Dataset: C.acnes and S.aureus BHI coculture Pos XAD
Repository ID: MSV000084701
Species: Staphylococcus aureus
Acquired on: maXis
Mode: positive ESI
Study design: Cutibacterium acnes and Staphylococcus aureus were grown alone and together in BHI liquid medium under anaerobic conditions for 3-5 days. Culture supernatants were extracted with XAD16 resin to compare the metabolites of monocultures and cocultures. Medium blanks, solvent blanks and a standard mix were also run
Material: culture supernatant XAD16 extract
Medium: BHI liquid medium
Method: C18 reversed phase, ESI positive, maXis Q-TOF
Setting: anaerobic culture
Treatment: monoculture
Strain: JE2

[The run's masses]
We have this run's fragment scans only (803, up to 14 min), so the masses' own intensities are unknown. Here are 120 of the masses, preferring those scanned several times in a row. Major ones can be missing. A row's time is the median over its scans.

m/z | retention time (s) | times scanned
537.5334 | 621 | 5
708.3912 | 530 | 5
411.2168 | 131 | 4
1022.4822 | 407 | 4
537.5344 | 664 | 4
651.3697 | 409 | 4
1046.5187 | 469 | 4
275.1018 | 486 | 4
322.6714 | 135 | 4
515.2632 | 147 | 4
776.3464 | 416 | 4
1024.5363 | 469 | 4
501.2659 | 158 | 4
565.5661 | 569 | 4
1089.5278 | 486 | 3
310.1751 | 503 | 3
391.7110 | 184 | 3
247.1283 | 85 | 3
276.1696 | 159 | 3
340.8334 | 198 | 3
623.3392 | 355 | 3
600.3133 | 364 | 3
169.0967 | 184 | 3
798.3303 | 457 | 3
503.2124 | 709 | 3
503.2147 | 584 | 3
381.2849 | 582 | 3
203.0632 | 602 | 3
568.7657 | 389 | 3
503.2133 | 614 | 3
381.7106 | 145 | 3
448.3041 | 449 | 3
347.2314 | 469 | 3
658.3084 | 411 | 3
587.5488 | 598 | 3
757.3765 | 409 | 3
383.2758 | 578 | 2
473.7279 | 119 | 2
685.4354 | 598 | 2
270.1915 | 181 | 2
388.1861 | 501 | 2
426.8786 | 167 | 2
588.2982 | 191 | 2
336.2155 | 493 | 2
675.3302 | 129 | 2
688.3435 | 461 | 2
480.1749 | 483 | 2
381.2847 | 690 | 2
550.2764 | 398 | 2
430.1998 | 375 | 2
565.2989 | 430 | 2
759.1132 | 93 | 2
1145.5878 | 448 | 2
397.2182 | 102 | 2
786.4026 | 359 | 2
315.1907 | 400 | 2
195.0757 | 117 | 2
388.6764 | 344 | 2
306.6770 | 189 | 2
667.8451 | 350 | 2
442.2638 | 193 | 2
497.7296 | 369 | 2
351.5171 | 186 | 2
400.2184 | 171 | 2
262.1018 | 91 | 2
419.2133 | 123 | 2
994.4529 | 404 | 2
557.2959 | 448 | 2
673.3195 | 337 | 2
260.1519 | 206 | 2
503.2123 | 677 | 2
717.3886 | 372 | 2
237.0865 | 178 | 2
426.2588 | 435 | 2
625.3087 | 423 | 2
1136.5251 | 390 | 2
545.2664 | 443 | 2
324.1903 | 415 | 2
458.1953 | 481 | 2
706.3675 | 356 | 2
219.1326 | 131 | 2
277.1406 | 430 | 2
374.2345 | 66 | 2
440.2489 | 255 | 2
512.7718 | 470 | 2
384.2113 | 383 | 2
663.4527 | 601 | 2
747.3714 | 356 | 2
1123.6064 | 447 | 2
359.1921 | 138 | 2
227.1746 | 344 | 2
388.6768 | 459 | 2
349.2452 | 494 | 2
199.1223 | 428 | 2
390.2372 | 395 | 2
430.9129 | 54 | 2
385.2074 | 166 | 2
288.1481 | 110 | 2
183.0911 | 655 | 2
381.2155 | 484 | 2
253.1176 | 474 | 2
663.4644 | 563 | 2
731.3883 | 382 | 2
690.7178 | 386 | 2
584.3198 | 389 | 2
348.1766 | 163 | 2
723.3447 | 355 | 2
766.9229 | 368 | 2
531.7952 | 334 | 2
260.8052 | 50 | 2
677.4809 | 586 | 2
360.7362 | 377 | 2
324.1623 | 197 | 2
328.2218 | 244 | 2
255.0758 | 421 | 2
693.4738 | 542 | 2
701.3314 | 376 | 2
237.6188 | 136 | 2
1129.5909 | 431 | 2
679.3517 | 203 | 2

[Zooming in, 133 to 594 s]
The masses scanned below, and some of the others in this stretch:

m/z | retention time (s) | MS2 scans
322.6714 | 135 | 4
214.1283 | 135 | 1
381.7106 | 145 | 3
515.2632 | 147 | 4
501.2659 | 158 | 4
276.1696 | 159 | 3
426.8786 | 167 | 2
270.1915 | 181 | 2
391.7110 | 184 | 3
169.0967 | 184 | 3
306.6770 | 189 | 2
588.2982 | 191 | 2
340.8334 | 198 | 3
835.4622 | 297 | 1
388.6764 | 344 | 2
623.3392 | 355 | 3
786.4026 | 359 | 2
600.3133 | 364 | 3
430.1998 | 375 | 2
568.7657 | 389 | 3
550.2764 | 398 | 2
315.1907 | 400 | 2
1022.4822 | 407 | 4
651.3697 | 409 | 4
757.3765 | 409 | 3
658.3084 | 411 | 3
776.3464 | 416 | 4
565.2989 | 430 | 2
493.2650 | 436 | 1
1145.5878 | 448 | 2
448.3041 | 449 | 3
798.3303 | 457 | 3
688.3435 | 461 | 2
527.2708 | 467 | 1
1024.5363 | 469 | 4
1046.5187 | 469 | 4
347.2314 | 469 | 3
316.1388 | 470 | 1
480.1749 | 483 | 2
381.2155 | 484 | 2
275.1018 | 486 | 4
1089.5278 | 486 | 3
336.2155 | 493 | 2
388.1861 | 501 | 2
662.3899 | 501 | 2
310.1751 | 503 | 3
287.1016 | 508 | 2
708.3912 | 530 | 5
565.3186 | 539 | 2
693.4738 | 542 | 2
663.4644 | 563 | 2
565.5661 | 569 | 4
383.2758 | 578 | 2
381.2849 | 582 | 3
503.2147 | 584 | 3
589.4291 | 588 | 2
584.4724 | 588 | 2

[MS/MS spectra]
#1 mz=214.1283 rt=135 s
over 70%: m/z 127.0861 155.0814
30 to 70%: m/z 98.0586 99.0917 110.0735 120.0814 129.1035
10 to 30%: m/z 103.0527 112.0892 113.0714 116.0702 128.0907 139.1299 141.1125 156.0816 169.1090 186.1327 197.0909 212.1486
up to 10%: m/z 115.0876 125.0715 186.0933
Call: Precursor loses CO to 186.1327. Best ion formula, uncertain: C8H16N5O2+. The call may need more than this one scan.
Possible structures for C8H15N5O2 [M+H]+ (probability): 30% 2-[3-[(2S)-3,6-dioxopiperazin-2-yl]propyl]guanidine, NC(N)=NCCCC1NC(=O)CNC1=O; 70% not listed

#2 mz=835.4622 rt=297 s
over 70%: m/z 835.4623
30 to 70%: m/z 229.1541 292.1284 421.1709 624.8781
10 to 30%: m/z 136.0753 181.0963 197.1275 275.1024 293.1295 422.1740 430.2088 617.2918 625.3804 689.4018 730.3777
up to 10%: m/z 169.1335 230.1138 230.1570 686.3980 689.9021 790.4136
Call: Precursor loses C6H10O4 to 689.4018. Small ions: 169.1335 C9H17N2O+. No confident formula. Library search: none.

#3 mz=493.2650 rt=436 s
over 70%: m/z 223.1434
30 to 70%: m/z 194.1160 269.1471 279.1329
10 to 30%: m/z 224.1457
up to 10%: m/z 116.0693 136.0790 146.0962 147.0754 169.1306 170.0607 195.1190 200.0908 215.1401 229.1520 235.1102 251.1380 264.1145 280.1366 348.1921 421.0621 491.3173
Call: C24H37N4O7+; most likely C24H36N4O7 as [M+H]+. No structure assigned. A better scan would help confirm this.

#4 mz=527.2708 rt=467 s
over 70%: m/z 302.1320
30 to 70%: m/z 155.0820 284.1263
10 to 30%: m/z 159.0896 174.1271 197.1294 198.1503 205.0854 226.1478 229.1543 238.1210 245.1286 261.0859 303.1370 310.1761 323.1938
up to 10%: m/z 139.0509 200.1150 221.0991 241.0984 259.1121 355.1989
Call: Small ions: 174.1271 C12H16N+. No confident formula. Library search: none.

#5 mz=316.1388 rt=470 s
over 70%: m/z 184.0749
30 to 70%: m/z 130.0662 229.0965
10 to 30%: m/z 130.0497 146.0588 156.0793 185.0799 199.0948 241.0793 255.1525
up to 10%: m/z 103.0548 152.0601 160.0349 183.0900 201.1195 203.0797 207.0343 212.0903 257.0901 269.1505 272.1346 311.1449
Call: Small ions: 130.0497 C5H8NO3+, 103.0548 C8H7+. No confident formula. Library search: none.

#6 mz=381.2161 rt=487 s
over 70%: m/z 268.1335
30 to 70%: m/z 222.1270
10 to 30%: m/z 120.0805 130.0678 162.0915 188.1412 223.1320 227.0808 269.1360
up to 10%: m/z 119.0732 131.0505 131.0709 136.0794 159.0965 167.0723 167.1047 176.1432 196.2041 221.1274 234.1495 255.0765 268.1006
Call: Best ion formula, uncertain: C23H29N2O3+. A better scan would help confirm this.

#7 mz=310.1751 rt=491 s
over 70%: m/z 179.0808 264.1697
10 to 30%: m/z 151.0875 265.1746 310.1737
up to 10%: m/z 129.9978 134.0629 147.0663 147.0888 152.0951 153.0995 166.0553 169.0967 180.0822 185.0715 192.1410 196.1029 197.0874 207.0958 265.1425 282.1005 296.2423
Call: Precursor loses CH2O2 to 264.1697. C15H24N3O4+; most likely C15H23N3O4 as [M+H]+. No structure assigned. A better scan would help confirm this.

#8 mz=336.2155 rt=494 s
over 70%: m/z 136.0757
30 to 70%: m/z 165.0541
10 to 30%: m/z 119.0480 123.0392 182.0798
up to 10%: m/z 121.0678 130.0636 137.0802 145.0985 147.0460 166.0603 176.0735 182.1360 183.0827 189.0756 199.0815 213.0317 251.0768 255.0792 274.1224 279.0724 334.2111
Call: [M+H]+ of C19H29NO4; a weak lead is C10:0 N-Acyl Tyrosine, CCCCCCCCCC(=O)NC(Cc1ccc(O)cc1)C(=O)O or something close to it. A better scan would help confirm this.
Possible structures for C19H29NO4 [M+H]+ (probability): 39% C10:0 N-Acyl Tyrosine, CCCCCCCCCC(=O)NC(Cc1ccc(O)cc1)C(=O)O; 61% not listed

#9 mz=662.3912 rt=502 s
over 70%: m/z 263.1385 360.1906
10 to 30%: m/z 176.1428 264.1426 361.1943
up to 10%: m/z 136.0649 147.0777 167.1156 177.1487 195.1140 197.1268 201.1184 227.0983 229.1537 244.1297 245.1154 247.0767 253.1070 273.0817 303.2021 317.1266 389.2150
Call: Best ion formula, uncertain: C37H52N5O6+.

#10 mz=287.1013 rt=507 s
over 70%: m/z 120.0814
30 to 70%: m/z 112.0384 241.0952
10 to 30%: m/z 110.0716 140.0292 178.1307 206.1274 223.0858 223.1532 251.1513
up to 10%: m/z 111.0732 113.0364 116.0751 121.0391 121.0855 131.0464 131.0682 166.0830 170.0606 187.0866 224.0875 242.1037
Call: Precursor loses CH2O2 to 241.0952, CH2O2 + H2O to 223.0858. Small ions: 112.0384 C5H6NO2+. No confident formula. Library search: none.

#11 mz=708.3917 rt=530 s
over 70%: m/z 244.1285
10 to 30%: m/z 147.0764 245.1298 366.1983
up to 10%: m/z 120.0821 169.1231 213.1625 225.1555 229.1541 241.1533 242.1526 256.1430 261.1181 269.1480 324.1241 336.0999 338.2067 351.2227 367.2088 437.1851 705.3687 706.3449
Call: Best ion formula, uncertain: C38H54N5O8+. A better scan would help confirm this.

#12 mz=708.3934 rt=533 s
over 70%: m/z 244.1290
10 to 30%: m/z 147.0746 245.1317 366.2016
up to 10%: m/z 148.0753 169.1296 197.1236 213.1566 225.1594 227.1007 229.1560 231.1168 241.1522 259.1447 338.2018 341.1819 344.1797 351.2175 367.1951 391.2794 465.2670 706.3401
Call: Best ion formula, uncertain: C38H54N5O8+. A better scan would help confirm this.

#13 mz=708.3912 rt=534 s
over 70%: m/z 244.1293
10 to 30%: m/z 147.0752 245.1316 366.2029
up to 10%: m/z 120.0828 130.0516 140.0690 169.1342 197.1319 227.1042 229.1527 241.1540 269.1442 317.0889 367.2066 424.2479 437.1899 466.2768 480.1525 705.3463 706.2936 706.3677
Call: Best ion formula, uncertain: C38H54N5O8+. A better scan would help confirm this.

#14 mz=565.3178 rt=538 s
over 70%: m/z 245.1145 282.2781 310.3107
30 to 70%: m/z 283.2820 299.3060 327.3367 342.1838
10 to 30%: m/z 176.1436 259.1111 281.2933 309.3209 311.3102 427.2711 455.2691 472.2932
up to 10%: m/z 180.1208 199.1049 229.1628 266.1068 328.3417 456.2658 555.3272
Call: No confident formula. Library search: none.

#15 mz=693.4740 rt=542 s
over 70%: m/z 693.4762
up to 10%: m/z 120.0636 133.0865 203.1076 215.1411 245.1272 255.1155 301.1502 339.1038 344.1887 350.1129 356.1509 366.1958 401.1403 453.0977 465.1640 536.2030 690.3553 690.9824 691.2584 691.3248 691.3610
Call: Best ion formula, uncertain: C34H70NaO12+. Another ion of the same compound would help confirm this.

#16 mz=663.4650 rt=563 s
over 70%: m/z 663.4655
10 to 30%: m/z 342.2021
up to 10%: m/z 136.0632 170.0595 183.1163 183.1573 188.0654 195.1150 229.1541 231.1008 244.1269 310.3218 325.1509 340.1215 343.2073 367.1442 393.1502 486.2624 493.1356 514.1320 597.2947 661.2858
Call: Best ion formula, uncertain: C33H68NaO11+. Another ion of the same compound would help confirm this.

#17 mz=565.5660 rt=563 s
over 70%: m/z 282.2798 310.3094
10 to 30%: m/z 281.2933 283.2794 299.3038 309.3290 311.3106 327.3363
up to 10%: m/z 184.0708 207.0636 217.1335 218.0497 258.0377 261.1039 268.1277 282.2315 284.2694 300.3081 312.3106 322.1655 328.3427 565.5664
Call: Assigned ions: 310.3094 C20H40NO+, 282.2798 C18H36NO+. Likely N-[2-(hexadecanoylamino)ethyl]octadecanamide, CCCCCCCCCCCCCCCCCC(=O)NCCNC(=O)CCCCCCCCCCCCCCC or a close isomer (C36H72N2O2, [M+H]+).

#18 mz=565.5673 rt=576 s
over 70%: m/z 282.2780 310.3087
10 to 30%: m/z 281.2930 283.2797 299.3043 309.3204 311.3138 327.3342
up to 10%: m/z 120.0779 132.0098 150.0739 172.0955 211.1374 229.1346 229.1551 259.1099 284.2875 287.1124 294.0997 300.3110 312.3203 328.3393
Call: Assigned ions: 310.3087 C20H40NO+, 282.2780 C18H36NO+. Likely N-[2-(hexadecanoylamino)ethyl]octadecanamide, CCCCCCCCCCCCCCCCCC(=O)NCCNC(=O)CCCCCCCCCCCCCCC or a close isomer (C36H72N2O2, [M+H]+).

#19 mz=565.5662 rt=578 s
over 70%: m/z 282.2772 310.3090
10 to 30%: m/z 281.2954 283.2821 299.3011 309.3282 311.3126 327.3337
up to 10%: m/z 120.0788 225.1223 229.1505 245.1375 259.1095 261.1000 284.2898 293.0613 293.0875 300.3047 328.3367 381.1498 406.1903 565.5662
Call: Likely N-[2-(hexadecanoylamino)ethyl]octadecanamide, CCCCCCCCCCCCCCCCCC(=O)NCCNC(=O)CCCCCCCCCCCCCCC or a close isomer (C36H72N2O2, [M+H]+). A better scan would help confirm this.

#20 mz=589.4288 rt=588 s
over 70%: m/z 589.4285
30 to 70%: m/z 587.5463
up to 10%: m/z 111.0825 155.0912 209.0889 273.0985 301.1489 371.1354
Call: Best ion formula, uncertain: C30H62NaO9+. Another ion of the same compound would help confirm this.

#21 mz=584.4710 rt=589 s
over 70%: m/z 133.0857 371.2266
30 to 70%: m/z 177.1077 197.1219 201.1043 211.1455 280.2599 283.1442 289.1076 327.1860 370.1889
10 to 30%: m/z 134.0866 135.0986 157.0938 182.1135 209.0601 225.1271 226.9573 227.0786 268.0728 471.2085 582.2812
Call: Assigned ions: 371.2266 C16H35O9+, 225.1271 C16H17O+, 133.0857 C6H13O3+. Best ion formula, uncertain: C30H66NO9+.

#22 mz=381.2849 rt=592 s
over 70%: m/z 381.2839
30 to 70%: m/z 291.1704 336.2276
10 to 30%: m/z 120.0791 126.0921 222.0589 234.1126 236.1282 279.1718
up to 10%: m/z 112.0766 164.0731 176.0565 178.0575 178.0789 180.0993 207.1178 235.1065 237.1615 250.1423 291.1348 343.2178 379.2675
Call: Precursor loses C2H7N to 336.2276. Best ion formula, uncertain: C20H37N4O3+. A better scan would help confirm this.

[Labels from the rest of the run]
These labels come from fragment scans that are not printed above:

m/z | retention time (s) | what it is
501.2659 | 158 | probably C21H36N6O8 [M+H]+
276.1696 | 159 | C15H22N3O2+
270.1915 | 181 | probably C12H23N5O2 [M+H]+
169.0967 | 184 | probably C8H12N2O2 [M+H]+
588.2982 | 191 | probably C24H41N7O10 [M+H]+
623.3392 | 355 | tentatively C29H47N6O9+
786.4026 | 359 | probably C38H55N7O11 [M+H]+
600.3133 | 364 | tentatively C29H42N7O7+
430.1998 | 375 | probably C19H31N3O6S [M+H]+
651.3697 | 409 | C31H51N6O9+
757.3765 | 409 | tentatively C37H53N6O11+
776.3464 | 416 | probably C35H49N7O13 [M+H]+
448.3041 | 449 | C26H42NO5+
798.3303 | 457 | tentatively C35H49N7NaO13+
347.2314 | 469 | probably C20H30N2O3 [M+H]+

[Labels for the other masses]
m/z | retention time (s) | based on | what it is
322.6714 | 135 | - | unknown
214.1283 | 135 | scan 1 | tentatively C8H16N5O2+
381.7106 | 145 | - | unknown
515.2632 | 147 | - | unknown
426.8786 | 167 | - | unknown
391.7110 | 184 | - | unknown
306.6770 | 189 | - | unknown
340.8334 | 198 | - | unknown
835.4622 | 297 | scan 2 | unknown
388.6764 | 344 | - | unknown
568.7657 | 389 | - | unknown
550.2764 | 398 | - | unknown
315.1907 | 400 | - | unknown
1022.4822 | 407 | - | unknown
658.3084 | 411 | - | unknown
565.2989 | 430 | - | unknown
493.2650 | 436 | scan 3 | probably C24H36N4O7 [M+H]+
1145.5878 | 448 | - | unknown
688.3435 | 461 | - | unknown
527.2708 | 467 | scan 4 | unknown
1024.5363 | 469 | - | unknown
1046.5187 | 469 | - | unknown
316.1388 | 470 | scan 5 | unknown
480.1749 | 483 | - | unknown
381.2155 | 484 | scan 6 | tentatively C23H29N2O3+
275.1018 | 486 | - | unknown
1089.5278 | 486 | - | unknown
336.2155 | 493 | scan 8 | tentatively C10:0 N-Acyl Tyrosine or an isomer, C19H29NO4 [M+H]+
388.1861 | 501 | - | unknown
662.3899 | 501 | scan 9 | tentatively C37H52N5O6+
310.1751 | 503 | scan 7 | probably C15H23N3O4 [M+H]+
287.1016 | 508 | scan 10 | unknown
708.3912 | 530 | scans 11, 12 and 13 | tentatively C38H54N5O8+
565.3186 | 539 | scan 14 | unknown
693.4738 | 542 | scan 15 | tentatively C34H70NaO12+
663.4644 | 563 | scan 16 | tentatively C33H68NaO11+
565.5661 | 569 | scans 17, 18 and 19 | likely N-[2-(hexadecanoylamino)ethyl]octadecanamide or an isomer, C36H72N2O2 [M+H]+, usually a lab contaminant
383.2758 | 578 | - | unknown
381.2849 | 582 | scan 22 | tentatively C20H37N4O3+
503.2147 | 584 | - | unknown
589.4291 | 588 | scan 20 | tentatively C30H62NaO9+
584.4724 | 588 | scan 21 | tentatively C30H66NO9+